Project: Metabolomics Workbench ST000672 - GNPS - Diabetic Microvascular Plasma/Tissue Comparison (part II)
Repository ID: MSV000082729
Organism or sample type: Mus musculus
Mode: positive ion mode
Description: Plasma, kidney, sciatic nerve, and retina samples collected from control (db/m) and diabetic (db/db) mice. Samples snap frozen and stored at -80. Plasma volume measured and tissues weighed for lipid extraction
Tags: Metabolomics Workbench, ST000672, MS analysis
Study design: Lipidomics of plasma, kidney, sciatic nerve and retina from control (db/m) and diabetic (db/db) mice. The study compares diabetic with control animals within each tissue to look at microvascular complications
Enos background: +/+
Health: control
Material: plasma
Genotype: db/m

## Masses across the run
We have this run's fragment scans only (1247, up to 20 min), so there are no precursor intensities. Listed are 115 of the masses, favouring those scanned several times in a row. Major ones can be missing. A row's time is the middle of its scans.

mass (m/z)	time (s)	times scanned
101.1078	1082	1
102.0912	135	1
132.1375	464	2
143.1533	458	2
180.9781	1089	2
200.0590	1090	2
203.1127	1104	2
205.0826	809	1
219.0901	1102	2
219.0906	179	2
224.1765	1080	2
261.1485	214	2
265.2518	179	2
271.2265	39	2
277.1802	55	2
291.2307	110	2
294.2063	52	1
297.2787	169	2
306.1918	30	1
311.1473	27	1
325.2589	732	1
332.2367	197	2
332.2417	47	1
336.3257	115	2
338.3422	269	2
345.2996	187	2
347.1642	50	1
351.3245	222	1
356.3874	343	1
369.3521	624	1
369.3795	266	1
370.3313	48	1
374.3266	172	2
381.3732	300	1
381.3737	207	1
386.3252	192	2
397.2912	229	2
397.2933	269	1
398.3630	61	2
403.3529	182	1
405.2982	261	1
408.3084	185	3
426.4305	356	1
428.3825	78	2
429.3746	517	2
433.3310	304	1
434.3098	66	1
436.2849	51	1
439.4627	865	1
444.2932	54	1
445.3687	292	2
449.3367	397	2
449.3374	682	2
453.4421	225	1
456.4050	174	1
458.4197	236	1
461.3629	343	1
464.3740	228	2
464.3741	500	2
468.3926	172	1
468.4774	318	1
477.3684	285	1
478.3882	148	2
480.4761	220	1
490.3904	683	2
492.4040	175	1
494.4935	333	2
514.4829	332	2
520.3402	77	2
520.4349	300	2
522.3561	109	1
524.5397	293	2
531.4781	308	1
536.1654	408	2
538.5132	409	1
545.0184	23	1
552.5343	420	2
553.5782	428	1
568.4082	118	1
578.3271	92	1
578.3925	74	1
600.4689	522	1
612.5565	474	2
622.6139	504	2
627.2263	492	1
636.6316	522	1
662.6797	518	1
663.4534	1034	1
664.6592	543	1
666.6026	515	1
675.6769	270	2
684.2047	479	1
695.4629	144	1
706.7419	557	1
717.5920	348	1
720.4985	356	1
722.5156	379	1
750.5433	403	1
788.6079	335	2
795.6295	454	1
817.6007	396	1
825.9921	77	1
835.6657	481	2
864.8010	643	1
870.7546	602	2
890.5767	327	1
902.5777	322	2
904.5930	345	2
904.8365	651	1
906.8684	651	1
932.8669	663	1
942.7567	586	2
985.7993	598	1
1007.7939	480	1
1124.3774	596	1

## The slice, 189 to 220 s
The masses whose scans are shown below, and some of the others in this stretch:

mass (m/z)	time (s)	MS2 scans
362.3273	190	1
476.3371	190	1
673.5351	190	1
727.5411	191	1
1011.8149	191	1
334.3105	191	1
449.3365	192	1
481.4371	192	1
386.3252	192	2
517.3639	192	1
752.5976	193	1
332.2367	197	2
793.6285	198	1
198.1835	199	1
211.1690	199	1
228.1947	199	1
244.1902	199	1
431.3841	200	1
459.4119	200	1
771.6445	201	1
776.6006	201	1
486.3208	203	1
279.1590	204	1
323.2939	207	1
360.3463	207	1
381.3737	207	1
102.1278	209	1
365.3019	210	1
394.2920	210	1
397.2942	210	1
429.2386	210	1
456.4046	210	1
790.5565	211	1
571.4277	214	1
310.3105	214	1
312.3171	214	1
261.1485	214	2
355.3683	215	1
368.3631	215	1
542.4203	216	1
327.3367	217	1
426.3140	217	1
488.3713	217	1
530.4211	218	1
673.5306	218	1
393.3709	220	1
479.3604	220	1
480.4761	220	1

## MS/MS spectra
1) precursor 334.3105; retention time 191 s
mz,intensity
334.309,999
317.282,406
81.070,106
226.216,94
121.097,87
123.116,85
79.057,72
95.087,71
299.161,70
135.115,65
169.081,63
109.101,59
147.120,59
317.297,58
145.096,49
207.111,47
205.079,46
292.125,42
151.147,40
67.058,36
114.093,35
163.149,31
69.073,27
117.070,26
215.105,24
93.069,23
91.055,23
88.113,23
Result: Composition C22H40NO+; not identified further.

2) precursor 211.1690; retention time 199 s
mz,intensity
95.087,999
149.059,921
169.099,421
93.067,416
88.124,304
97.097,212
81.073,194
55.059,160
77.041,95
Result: C13H23O2+; most likely C13H22O2 as [M+H]+. No structure assigned.

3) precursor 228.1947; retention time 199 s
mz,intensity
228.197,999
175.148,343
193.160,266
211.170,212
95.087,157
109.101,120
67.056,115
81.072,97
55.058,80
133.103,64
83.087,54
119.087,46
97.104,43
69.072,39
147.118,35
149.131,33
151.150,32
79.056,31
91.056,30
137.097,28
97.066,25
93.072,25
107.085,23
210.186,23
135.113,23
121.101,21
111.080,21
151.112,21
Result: Comes out with scan 2, and together they fit one molecule, C13H22O2, as [M+H]+ there and [M+NH4]+ here. That would make the ion C13H26NO2+.
Peak assignments: 228.197 C13H26NO2+ precursor; 211.170 C13H23O2+ loss of NH3; 210.186 C13H24NO+ loss of H2O; 193.160 C13H21O+ loss of H2O + NH3; 175.148 C13H19+ loss of 2 H2O + NH3; 151.112 C10H15O+; 147.118 C11H15+; 133.103 C10H13+; 121.101 C9H13+; 119.087 C9H11+; 111.080 C7H11O+; 109.101 C8H13+; 107.085 C8H11+; 97.066 C6H9O+; 95.087 C7H11+; 91.056 C7H7+; 79.056 C6H7+

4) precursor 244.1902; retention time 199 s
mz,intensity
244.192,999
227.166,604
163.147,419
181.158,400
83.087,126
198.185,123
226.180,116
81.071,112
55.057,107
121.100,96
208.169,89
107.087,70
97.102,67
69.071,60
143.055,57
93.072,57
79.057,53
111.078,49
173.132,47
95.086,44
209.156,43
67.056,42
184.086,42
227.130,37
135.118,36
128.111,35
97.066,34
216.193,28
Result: Composition C13H26NO3+; not identified further. (p = 1.00). Likely class: Fatty Acyls.
Peak assignments: 244.192 C13H26NO3+ precursor; 227.166 C13H23O3+ loss of NH3; 226.180 C13H24NO2+ loss of H2O; 209.156 C13H21O2+ loss of H2O + NH3; 208.169 C13H22NO+ loss of 2 H2O; 198.185 C12H24NO+ loss of CH2O2; 181.158 C12H21O+ loss of CH5NO2; 135.118 C10H15+; 107.087 C8H11+; 97.102 C7H13+; 97.066 C6H9O+; 95.086 C7H11+; 83.087 C6H11+; 81.071 C6H9+; 69.071 C5H9+
Ranked candidates for C13H25NO3 [M+H]+: 13-amino-13-oxotridecanoic acid, NC(=O)CCCCCCCCCCCC(=O)O (in silico) (0.11); not listed (0.89)

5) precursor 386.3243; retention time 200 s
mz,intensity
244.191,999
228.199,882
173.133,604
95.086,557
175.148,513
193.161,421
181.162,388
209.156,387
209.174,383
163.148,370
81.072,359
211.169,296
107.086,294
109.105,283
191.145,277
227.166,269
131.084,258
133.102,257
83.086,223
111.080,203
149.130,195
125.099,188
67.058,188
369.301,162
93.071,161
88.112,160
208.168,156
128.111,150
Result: By mass alone: 173.133 C13H17+, 133.102 C10H13+, 107.086 C8H11+, 95.086 C7H11+, 93.071 C7H9+, 88.112 C5H14N+, 83.086 C6H11+. No formula scored well. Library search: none.

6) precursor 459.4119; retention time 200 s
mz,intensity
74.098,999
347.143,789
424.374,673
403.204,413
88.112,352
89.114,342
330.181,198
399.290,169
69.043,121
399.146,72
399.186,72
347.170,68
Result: Mass differences fit H2O + NH3 to 424.374. By mass alone: 88.112 C5H14N+. No formula scored well. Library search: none.

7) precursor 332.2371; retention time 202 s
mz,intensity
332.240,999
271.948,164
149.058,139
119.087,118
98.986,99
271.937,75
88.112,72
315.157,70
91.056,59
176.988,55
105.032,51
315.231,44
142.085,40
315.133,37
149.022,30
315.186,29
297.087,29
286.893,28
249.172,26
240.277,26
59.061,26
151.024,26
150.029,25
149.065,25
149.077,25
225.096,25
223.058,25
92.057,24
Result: By mass alone: 88.112 C5H14N+, 59.061 C2H7N2+. No formula scored well. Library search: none.

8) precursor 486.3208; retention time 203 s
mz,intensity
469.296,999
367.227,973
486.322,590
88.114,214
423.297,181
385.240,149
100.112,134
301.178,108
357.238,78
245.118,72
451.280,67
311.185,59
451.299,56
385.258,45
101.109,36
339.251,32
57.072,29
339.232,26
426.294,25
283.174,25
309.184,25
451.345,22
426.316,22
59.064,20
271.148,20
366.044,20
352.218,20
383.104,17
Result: Mass differences fit NH3 to 469.296. By mass alone: 100.112 C6H14N+, 88.114 C5H14N+. Formula candidates: C24H44N3O7+ 0.10. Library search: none.

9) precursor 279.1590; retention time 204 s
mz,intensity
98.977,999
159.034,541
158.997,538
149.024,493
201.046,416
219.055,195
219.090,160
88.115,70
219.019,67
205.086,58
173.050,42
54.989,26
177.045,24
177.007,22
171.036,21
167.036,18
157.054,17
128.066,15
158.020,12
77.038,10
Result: Likely calcium adduct ion: CaC10H27N2O4+. (p = 0.73)

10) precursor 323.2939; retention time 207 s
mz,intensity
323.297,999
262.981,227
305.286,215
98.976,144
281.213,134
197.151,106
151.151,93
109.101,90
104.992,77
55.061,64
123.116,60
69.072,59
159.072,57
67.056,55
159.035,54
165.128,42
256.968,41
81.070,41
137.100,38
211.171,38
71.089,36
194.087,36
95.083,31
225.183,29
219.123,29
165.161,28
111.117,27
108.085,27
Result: Best ion formula, uncertain: C21H39O2+.

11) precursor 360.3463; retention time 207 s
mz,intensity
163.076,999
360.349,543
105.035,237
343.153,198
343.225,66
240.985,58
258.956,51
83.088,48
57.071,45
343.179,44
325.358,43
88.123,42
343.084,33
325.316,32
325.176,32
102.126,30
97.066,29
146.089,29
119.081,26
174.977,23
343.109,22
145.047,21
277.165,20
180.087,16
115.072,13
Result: Composition C21H46NO3+; not identified further. This scan alone may not settle the call.

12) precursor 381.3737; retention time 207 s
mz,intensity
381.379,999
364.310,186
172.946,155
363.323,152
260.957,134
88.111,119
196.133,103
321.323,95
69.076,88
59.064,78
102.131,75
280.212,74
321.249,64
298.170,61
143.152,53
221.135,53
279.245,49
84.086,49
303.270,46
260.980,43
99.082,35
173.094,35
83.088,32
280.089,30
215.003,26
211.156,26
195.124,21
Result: By mass alone: 99.082 C6H11O+, 88.111 C5H14N+. No formula scored well. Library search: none.

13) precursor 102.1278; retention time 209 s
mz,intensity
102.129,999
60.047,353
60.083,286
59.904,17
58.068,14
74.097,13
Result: Best ion formula, uncertain: C6H16N+.

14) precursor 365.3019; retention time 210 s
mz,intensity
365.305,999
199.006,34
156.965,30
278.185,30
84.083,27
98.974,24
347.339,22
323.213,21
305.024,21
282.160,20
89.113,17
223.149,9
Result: Best ion formula, uncertain: C21H42NaO3+. Another ion of the same compound would help confirm this.

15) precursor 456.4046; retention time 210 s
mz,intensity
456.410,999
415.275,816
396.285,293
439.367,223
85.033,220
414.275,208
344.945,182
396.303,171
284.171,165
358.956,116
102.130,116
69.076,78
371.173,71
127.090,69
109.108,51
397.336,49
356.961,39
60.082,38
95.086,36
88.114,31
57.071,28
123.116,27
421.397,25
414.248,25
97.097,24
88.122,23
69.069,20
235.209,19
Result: Best ion formula, uncertain: C27H54NO4+.

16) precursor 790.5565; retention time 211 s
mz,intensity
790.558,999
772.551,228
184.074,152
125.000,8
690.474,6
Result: Best ion formula, uncertain: C42H81NO10P+. (p = 0.90). Likely class: Glycerophospholipids.
Peak assignments: 790.558 C42H81NO10P+ precursor; 772.551 C42H79NO9P+ loss of H2O; 184.074 C5H15NO4P+

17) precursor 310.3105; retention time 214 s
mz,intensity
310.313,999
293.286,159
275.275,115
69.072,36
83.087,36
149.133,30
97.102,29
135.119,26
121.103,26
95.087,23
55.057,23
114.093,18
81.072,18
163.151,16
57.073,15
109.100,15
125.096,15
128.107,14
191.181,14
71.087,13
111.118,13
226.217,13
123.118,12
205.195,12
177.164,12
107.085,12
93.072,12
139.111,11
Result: Tentatively the lipid FA 20:1 amide (C20H39NO, [M+H]+). (p = 0.55).
Peak assignments: 310.313 C20H40NO+ precursor; 293.286 C20H37O+ loss of NH3; 275.275 C20H35+ loss of H2O + NH3; 226.217 C14H28NO+ loss of C6H12; 149.133 C11H17+; 139.111 C9H15O+; 135.119 C10H15+; 128.107 C7H14NO+; 125.096 C8H13O+; 123.118 C9H15+; 121.103 C9H13+; 114.093 C6H12NO+; 111.118 C8H15+; 97.102 C7H13+

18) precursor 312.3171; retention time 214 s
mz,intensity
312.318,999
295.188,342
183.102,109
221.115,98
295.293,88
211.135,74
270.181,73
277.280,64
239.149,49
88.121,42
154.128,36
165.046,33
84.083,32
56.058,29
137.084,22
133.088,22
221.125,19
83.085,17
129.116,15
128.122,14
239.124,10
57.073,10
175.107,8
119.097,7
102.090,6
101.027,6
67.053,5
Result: Mass differences fit H2O + NH3 to 277.280. By mass alone: 83.085 C6H11+. No formula scored well. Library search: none.

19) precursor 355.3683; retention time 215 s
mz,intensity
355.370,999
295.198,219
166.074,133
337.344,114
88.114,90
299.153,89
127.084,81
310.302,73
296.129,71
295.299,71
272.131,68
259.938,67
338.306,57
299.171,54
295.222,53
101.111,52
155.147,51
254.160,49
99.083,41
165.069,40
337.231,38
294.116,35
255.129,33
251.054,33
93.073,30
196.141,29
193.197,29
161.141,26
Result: No formula scored well. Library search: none.

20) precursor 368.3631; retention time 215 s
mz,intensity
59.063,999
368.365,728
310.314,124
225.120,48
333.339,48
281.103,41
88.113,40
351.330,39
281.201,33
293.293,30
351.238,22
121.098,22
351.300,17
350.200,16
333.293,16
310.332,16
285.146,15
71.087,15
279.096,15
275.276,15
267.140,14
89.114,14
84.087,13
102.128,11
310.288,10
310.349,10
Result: Best ion formula, uncertain: C22H46N3O+. Another ion of the same compound would help confirm this.

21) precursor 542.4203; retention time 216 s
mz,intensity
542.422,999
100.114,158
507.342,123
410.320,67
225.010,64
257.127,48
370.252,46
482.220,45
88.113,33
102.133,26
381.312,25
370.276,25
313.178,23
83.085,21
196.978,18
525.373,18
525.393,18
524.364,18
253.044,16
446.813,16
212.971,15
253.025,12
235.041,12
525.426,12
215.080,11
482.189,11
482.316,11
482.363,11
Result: Mass differences fit NH3 to 525.393. By mass alone: 88.113 C5H14N+, 83.085 C6H11+. No formula scored well. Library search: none.

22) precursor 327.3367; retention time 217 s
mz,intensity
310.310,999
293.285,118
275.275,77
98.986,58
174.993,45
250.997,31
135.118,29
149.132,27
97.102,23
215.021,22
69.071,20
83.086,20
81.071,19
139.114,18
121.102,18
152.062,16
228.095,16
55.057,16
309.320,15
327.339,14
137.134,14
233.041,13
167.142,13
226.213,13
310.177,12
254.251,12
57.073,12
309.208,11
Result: Comes out with scan 17, and the two masses fit one molecule, C20H39NO, as [M+H]+ there and [M+NH4]+ here. The ion is then C20H43N2O+.
Peak assignments: 327.339 C20H43N2O+ precursor; 310.310 C20H40NO+ loss of NH3
Ranked candidates for C20H42N2O [M+H]+: NCCCCCCCCCCCCCCCCCCCC(N)=O (in silico) (0.15); N-(2-aminoethyl)octadecanamide, CCCCCCCCCCCCCCCCCC(=O)NCCN (0.06); not listed (0.79)

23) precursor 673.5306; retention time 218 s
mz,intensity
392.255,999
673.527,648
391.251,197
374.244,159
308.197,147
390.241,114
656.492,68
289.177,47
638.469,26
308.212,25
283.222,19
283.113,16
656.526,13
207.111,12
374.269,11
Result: Formula candidates: C37H74N2O6P+ 0.08. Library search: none.

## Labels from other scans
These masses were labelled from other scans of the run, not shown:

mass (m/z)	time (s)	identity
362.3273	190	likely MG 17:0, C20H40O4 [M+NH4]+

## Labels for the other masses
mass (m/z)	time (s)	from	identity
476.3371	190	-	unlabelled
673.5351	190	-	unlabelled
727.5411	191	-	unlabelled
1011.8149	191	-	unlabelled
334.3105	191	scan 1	probably C22H40NO+
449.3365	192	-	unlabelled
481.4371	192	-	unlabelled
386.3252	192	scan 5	unlabelled
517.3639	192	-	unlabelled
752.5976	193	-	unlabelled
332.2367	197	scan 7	unlabelled
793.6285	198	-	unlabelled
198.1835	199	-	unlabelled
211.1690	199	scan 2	probably C13H22O2 [M+H]+
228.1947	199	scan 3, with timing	probably [M+NH4]+ of the molecule that gives 211.1690 (C13H22O2)
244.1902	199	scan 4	C13H26NO3+
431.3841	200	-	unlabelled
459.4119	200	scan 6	unlabelled
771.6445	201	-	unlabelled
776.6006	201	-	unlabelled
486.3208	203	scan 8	unlabelled
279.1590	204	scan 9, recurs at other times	probably a calcium adduct ion (perhaps background, or a peak's tail)
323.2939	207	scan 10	tentatively C21H39O2+
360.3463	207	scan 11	probably C21H46NO3+
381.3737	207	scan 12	unlabelled
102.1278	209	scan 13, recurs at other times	tentatively C6H16N+ (perhaps background, or a peak's tail)
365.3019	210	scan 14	tentatively C21H42NaO3+
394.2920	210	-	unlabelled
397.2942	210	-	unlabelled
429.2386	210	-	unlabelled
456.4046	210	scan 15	tentatively C27H54NO4+
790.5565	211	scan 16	tentatively C42H81NO10P+
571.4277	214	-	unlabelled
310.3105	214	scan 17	tentatively FA 20:1 amide, C20H39NO [M+H]+, usually a lab contaminant
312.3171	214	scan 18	unlabelled
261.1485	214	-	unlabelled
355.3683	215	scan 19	unlabelled
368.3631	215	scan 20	tentatively C22H46N3O+
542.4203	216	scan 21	unlabelled
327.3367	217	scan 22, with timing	probably [M+NH4]+ of the molecule that gives 310.3105 (tentatively FA 20:1 amide), usually a lab contaminant
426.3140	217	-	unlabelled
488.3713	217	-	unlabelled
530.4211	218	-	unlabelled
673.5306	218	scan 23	unlabelled
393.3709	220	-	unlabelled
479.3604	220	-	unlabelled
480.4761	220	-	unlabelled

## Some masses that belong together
- At 199 s, 2 masses probably come from one molecule, C13H22O2: 211.1690 [M+H]+ and 228.1947 [M+NH4]+.
- At 214 s, 2 masses probably come from one molecule, tentatively FA 20:1 amide (C20H39NO), usually a lab contaminant: 310.3105 [M+H]+ and 327.3367 [M+NH4]+.